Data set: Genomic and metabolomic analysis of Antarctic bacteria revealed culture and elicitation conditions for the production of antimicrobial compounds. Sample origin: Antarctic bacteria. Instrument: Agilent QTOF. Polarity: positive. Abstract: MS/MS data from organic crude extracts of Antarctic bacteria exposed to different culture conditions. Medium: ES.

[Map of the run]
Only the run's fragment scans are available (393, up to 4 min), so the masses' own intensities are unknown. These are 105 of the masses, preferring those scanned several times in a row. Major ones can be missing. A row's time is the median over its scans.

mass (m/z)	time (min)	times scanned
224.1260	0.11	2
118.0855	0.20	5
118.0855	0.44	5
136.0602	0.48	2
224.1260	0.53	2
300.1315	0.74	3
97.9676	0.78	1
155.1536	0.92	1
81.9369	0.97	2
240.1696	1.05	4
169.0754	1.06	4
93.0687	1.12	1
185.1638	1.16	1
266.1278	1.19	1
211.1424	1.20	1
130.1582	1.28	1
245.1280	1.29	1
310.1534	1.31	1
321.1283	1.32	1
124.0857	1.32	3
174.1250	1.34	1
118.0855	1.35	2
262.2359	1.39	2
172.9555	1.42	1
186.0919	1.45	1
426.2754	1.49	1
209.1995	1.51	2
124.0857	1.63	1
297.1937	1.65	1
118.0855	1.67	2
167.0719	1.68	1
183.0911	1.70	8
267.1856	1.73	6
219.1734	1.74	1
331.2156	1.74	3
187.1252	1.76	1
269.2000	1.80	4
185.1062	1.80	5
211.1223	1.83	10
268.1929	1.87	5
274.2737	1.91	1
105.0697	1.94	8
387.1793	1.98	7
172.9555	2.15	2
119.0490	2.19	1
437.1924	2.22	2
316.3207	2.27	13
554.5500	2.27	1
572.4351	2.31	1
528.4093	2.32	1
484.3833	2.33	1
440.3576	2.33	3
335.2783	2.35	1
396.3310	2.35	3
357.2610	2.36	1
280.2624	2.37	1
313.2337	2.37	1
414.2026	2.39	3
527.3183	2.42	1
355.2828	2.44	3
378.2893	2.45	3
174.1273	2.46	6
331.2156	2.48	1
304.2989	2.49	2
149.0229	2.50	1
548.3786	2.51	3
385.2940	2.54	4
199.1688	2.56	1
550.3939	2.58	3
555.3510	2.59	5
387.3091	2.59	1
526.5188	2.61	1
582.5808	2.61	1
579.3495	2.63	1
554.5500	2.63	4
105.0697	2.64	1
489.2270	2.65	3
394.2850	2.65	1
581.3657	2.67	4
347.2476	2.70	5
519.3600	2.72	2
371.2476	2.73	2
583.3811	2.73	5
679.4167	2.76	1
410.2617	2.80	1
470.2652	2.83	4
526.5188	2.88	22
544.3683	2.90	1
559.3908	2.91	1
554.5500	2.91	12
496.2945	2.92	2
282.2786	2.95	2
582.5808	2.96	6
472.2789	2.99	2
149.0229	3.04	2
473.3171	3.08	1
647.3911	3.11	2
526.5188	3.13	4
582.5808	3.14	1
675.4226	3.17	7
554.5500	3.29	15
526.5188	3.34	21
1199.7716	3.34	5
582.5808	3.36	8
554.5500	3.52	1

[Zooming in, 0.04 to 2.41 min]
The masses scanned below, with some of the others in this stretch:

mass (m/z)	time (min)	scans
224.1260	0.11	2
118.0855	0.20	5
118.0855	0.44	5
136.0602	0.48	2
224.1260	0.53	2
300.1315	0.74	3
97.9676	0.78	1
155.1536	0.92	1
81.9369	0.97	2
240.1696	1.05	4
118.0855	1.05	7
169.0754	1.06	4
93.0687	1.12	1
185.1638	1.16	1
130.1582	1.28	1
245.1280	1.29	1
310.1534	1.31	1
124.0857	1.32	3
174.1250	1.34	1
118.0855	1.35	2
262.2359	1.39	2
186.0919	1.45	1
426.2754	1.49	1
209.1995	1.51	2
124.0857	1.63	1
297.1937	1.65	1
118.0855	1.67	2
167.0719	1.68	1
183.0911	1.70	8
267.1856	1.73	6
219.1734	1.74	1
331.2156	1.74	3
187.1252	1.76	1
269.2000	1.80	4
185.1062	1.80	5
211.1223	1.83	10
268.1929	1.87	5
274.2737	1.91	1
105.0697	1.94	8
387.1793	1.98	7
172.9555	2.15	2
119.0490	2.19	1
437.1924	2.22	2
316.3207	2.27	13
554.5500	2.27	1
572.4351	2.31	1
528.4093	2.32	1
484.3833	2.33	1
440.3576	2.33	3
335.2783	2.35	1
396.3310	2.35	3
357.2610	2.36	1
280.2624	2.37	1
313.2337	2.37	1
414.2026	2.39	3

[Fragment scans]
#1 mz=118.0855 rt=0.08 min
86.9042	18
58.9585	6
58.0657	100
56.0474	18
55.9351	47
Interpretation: Composition C5H12NO2+; not identified further.
Peaks: 58.0657 C3H8N+ loss of C2H4O2

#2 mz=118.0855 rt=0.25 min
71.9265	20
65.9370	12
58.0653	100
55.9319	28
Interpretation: Composition C5H12NO2+; not identified further.
Peaks: 58.0653 C3H8N+ loss of C2H4O2

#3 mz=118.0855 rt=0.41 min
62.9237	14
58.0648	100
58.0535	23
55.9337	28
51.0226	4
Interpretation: Composition C5H12NO2+; not identified further.
Peaks: 58.0648 C3H8N+ loss of C2H4O2

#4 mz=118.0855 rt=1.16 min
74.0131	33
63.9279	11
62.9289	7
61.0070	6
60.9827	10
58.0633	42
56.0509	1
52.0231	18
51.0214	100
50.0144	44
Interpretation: Composition C5H12NO2+; not identified further.
Peaks: 51.0214 C4H3+; 58.0633 C3H8N+ loss of C2H4O2

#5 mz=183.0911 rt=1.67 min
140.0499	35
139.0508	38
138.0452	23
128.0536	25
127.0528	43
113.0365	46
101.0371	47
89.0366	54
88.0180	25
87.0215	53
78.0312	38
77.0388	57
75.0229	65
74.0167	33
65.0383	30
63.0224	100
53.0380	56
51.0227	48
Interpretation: C12H11N2+; most likely C12H10N2 as [M+H]+. No structure assigned.
Peaks: 51.0227 C4H3+; 53.0380 C4H5+; 63.0224 C5H3+; 65.0383 C5H5+; 77.0388 C6H5+; 101.0371 C8H5+ loss of C4H6N2; 127.0528 C10H7+ loss of C2H4N2; 140.0499 C10H6N+ loss of C2H5N
Ranked candidates for C12H10N2 [M+H]+: 5,10-dihydrophenazine, c1ccc2c(c1)Nc1ccccc1N2 7%; 9H-carbazol-3-amine, Nc1ccc2[nH]c3ccccc3c2c1 5%; not listed 88%

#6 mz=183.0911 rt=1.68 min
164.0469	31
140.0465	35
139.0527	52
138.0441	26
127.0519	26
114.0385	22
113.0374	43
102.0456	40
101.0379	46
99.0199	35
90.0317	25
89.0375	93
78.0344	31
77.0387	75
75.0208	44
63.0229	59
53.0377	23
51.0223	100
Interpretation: Composition C12H11N2+; not identified further.
Peaks: 51.0223 C4H3+; 53.0377 C4H5+; 63.0229 C5H3+; 77.0387 C6H5+; 78.0344 C5H4N+; 89.0375 C7H5+ loss of C5H6N2; 101.0379 C8H5+ loss of C4H6N2; 113.0374 C9H5+ loss of C3H6N2; 139.0527 C11H7+ loss of CH4N2

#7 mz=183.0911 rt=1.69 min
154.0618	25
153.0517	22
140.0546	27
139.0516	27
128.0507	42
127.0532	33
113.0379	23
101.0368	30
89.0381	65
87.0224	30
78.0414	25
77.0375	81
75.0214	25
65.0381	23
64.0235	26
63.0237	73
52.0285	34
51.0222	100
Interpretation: C12H11N2+; most likely C12H10N2 as [M+H]+. No structure assigned.
Peaks: 51.0222 C4H3+; 63.0237 C5H3+; 65.0381 C5H5+; 77.0375 C6H5+; 89.0381 C7H5+ loss of C5H6N2; 101.0368 C8H5+ loss of C4H6N2; 113.0379 C9H5+ loss of C3H6N2; 127.0532 C10H7+ loss of C2H4N2; 128.0507 C9H6N+ loss of C3H5N
Ranked candidates for C12H10N2 [M+H]+: 5,10-dihydrophenazine, c1ccc2c(c1)Nc1ccccc1N2 7%; 9H-carbazol-3-amine, Nc1ccc2[nH]c3ccccc3c2c1 5%; not listed 88%

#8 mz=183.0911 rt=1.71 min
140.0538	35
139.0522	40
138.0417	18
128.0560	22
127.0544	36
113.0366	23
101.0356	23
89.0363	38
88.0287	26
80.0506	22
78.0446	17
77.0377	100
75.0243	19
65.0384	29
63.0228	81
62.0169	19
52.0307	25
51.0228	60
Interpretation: C12H11N2+; most likely C12H10N2 as [M+H]+. No structure assigned.
Peaks: 51.0228 C4H3+; 63.0228 C5H3+; 65.0384 C5H5+; 77.0377 C6H5+; 80.0506 C5H6N+; 113.0366 C9H5+ loss of C3H6N2; 127.0544 C10H7+ loss of C2H4N2; 139.0522 C11H7+ loss of CH4N2
Ranked candidates for C12H10N2 [M+H]+: 5,10-dihydrophenazine, c1ccc2c(c1)Nc1ccccc1N2 7%; 9H-carbazol-3-amine, Nc1ccc2[nH]c3ccccc3c2c1 5%; not listed 88%

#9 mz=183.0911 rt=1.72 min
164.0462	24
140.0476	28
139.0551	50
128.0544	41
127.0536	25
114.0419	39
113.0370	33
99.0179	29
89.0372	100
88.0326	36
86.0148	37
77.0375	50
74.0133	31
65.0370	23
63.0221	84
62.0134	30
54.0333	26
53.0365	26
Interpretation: Composition C12H11N2+; not identified further.
Peaks: 54.0333 C3H4N+; 63.0221 C5H3+; 65.0370 C5H5+; 77.0375 C6H5+; 89.0372 C7H5+ loss of C5H6N2; 113.0370 C9H5+ loss of C3H6N2; 127.0536 C10H7+ loss of C2H4N2; 139.0551 C11H7+ loss of CH4N2; 140.0476 C10H6N+ loss of C2H5N

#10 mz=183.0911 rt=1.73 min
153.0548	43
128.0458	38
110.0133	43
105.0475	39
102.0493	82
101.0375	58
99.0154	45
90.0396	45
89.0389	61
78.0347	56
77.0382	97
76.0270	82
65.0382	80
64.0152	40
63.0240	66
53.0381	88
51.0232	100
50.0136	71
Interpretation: C12H11N2+; most likely C12H10N2 as [M+H]+. No structure assigned.
Peaks: 51.0232 C4H3+; 53.0381 C4H5+; 63.0240 C5H3+; 65.0382 C5H5+; 77.0382 C6H5+; 78.0347 C5H4N+; 89.0389 C7H5+ loss of C5H6N2; 101.0375 C8H5+ loss of C4H6N2
Ranked candidates for C12H10N2 [M+H]+: 5,10-dihydrophenazine, c1ccc2c(c1)Nc1ccccc1N2 25%; 4-N-phenylcyclohexa-2,5-diene-1,4-diimine, N=C1C=CC(=Nc2ccccc2)C=C1 4%; 9H-carbazol-3-amine, Nc1ccc2[nH]c3ccccc3c2c1 4%; not listed 67%

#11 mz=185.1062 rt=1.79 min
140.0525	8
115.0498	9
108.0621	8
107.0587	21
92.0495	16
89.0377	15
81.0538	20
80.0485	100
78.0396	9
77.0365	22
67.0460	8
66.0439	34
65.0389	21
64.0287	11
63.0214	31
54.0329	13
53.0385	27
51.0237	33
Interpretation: C12H13N2+; most likely C12H12N2 as [M+H]+. No structure assigned.
Peaks: 51.0237 C4H3+; 53.0385 C4H5+; 54.0329 C3H4N+; 63.0214 C5H3+; 65.0389 C5H5+; 80.0485 C5H6N+; 89.0377 C7H5+ loss of C5H8N2; 92.0495 C6H6N+ loss of C6H7N; 107.0587 C6H7N2+ loss of C6H6

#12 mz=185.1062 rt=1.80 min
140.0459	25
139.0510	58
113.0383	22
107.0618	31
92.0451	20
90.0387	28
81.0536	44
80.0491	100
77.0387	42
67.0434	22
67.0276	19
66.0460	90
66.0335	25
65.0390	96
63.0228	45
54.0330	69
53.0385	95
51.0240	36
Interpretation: C12H13N2+; most likely C12H12N2 as [M+H]+. No structure assigned.
Peaks: 51.0240 C4H3+; 53.0385 C4H5+; 54.0330 C3H4N+; 63.0228 C5H3+; 65.0390 C5H5+; 66.0335 C4H4N+; 67.0276 C3H3N2+; 77.0387 C6H5+; 80.0491 C5H6N+; 113.0383 C9H5+ loss of C3H8N2

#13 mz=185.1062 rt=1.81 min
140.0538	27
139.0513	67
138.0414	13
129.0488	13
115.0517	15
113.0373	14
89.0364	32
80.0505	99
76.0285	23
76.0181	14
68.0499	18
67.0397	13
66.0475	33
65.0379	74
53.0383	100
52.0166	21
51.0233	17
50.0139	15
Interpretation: C12H13N2+; most likely C12H12N2 as [M+H]+. No structure assigned.
Peaks: 51.0233 C4H3+; 52.0166 C3H2N+; 53.0383 C4H5+; 65.0379 C5H5+; 68.0499 C4H6N+; 80.0505 C5H6N+; 113.0373 C9H5+ loss of C3H8N2

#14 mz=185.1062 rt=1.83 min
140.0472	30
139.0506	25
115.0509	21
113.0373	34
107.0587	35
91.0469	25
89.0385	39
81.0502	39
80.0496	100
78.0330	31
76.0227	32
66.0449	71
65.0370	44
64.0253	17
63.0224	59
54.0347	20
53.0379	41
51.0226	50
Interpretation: C12H13N2+; most likely C12H12N2 as [M+H]+. No structure assigned.
Peaks: 51.0226 C4H3+; 53.0379 C4H5+; 54.0347 C3H4N+; 63.0224 C5H3+; 65.0370 C5H5+; 78.0330 C5H4N+; 80.0496 C5H6N+; 89.0385 C7H5+ loss of C5H8N2; 107.0587 C6H7N2+ loss of C6H6; 113.0373 C9H5+ loss of C3H8N2

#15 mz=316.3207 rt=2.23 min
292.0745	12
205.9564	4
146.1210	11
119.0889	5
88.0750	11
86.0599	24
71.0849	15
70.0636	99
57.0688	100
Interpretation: Composition C19H42NO2+; not identified further. Likely class: Fatty Acyls.
Peaks: 57.0688 C4H9+; 71.0849 C5H11+

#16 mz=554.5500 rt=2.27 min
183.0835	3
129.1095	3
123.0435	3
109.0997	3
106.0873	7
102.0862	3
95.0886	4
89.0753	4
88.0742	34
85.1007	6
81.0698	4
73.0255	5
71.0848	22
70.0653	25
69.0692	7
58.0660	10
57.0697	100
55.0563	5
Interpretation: Ion formula probably C35H72NO3+.
Peaks: 57.0697 C4H9+; 69.0692 C5H9+; 71.0848 C5H11+; 81.0698 C6H9+; 85.1007 C6H13+

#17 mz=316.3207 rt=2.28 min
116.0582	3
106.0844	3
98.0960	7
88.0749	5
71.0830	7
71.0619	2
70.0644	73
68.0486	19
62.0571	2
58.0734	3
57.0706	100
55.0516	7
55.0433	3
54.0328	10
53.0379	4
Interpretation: Tentatively 2-[2-hydroxyethyl(pentadecyl)amino]ethanol, CCCCCCCCCCCCCCCN(CCO)CCO or a related isomer (C19H41NO2, [M+H]+). Likely class: Organonitrogen compounds.
Peaks: 54.0328 C3H4N+; 57.0706 C4H9+; 68.0486 C4H6N+; 70.0644 C4H8N+; 88.0749 C4H10NO+; 98.0960 C6H12N+

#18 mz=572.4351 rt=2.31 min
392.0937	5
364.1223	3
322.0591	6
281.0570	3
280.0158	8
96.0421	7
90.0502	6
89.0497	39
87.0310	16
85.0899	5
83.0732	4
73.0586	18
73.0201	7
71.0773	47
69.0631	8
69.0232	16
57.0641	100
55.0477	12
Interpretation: Composition C28H62NO10+; not identified further. This scan alone may not settle the call. Some main peaks are unassigned, so the spectrum may be mixed.

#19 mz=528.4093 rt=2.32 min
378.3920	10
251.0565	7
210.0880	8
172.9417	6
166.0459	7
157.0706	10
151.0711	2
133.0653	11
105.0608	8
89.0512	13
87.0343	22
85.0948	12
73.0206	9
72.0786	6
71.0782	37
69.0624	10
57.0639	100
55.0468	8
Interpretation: Ion formula probably C26H58NO9+. This scan alone may not settle the call. Some main peaks are unassigned, so the spectrum may be mixed.

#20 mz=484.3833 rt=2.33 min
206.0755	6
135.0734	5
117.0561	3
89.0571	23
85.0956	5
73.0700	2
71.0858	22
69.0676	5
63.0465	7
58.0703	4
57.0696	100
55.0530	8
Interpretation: C24H54NO8+; most likely C24H50O8 as [M+NH4]+. No structure assigned. Likely class: Organooxygen compounds. This scan alone may not settle the call.
Peaks: 55.0530 C4H7+; 57.0696 C4H9+; 71.0858 C5H11+
Ranked candidates for C24H50O8 [M+NH4]+: CCCCCCCCCCOCCOCCOCCOCCOCCOCCOCCO 39%; not listed 61%

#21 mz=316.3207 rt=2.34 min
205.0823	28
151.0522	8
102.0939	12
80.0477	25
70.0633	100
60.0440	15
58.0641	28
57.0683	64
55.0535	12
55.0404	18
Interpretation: Composition C19H42NO2+; not identified further.
Peaks: 55.0535 C4H7+; 57.0683 C4H9+; 58.0641 C3H8N+; 60.0440 C2H6NO+; 70.0633 C4H8N+
Ranked candidates for C19H41NO2 [M+H]+: 2-[2-hydroxyethyl(pentadecyl)amino]ethanol, CCCCCCCCCCCCCCCN(CCO)CCO 26%; not listed 74%

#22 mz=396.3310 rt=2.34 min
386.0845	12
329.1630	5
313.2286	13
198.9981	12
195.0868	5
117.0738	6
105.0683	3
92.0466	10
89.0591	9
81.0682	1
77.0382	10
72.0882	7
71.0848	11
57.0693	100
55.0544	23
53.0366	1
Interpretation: Ion formula probably C20H46NO6+.
Peaks: 55.0544 C4H7+; 57.0693 C4H9+; 71.0848 C5H11+; 77.0382 C6H5+; 89.0591 C4H9O2+; 195.0868 C7H15O6+
Ranked candidates for C20H42O6 [M+NH4]+: 2-[2-[2-[2-(2-decoxyethoxy)ethoxy]ethoxy]ethoxy]ethanol, CCCCCCCCCCOCCOCCOCCOCCOCCO 16%; CCCCC(CC)CCCOCCOCCOCCOCCOCCO 6%; CCCCCCC(C)CCOCCOCCOCCOCCOCCO 4%; not listed 74%

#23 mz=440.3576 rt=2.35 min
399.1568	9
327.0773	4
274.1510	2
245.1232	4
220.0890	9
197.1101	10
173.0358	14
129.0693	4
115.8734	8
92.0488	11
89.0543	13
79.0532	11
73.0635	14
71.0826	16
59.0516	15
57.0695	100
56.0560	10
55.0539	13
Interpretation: Tentatively CCCCCCCCCCOCCOCCOCCOCCOCCOCCO or a related isomer (C22H46O7, [M+NH4]+). This scan alone may not settle the call.
Peaks: 55.0539 C4H7+; 57.0695 C4H9+; 73.0635 C4H9O+; 79.0532 C6H7+

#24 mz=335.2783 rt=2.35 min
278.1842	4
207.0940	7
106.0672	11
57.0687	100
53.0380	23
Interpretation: C18H39O5+; most likely C18H38O5 as [M+H]+. No structure assigned. Likely class: Organooxygen compounds. This scan alone may not settle the call.
Peaks: 53.0380 C4H5+; 57.0687 C4H9+
Ranked candidates for C18H38O5 [M+H]+: 2-[2-[2-(2-decoxyethoxy)ethoxy]ethoxy]ethanol, CCCCCCCCCCOCCOCCOCCOCCO 42%; 2-[2-[2-[2-(3-methylnonoxy)ethoxy]ethoxy]ethoxy]ethanol, CCCCCCC(C)CCOCCOCCOCCOCCO 5%; not listed 53%

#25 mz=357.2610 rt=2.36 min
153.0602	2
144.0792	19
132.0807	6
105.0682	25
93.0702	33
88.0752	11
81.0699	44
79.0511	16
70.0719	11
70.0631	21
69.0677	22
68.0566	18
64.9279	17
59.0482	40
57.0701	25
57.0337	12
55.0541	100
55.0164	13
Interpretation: Elutes with scan 24, and together they fit one molecule, C18H38O5, as [M+H]+ there and [M+Na]+ here. Without that clue: Composition C20H37O5+; not identified further. This scan alone may not settle the call.
Peaks: 55.0164 C3H3O+; 55.0541 C4H7+; 57.0337 C3H5O+; 57.0701 C4H9+; 59.0482 C3H7O+; 81.0699 C6H9+; 93.0702 C7H9+; 105.0682 C8H9+
Ranked candidates for C20H36O5 [M+H]+: 13,14-dihydro Prostaglandin E1, CCCCCC(O)CCC1C(O)CC(=O)C1CCCCCCC(=O)O 13%; not listed 87%

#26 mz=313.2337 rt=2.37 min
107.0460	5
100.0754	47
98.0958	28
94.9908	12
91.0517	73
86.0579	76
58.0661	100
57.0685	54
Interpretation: Fragments with one fitting formula: 98.0958 C6H12N+, 58.0661 C3H8N+, 57.0685 C4H9+.

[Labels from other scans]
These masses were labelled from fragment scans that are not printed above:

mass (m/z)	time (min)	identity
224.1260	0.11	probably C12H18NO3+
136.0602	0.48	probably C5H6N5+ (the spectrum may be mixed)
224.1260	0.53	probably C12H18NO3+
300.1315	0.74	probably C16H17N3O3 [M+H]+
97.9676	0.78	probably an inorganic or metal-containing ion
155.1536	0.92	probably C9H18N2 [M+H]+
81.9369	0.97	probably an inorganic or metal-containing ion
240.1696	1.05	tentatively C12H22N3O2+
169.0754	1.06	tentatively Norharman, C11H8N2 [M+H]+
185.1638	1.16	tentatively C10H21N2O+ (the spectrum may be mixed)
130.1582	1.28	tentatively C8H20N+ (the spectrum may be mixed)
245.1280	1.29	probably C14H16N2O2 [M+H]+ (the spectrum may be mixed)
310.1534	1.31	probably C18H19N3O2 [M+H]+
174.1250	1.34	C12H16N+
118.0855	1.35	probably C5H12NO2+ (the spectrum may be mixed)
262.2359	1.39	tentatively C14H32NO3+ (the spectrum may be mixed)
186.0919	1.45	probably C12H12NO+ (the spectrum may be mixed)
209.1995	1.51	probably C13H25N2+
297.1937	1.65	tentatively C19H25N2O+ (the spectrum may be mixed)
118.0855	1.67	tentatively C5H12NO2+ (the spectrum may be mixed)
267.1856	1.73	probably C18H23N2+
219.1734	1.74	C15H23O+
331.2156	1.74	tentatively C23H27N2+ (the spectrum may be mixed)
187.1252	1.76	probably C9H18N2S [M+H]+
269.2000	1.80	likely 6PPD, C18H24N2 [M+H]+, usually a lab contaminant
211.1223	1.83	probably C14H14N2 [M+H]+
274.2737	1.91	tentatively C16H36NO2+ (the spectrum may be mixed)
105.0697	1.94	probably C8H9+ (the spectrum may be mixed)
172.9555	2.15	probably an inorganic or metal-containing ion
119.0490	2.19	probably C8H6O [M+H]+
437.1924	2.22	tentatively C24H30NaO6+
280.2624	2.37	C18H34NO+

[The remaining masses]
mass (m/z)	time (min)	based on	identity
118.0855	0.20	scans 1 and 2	C5H12NO2+
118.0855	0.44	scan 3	C5H12NO2+
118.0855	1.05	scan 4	C5H12NO2+
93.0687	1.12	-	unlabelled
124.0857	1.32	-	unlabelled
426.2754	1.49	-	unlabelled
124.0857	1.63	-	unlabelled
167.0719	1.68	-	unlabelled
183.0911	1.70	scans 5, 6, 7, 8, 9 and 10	probably C12H10N2 [M+H]+
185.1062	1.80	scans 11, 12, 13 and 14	probably C12H12N2 [M+H]+
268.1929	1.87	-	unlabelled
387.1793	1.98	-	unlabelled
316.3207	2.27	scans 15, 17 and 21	tentatively 2-[2-hydroxyethyl(pentadecyl)amino]ethanol or an isomer, C19H41NO2 [M+H]+, usually a lab contaminant
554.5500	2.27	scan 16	tentatively C35H72NO3+
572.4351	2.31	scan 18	probably C28H62NO10+ (the spectrum may be mixed), in a PEG-type series, so probably a contaminant
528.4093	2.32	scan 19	tentatively C26H58NO9+ (the spectrum may be mixed), in a PEG-type series, so probably a contaminant
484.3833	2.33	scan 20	probably C24H50O8 [M+NH4]+, in a PEG-type series, so probably a contaminant
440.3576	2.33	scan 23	tentatively CCCCCCCCCCOCCOCCOCCOCCOCCOCCO or an isomer, C22H46O7 [M+NH4]+, usually a lab contaminant
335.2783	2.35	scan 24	probably C18H38O5 [M+H]+
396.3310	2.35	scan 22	tentatively C20H46NO6+, in a PEG-type series, so probably a contaminant
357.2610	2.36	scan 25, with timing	probably C20H37O5+, though it may just be [M+Na]+ of the molecule that gives 335.2783 (C18H38O5)
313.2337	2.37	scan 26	unlabelled
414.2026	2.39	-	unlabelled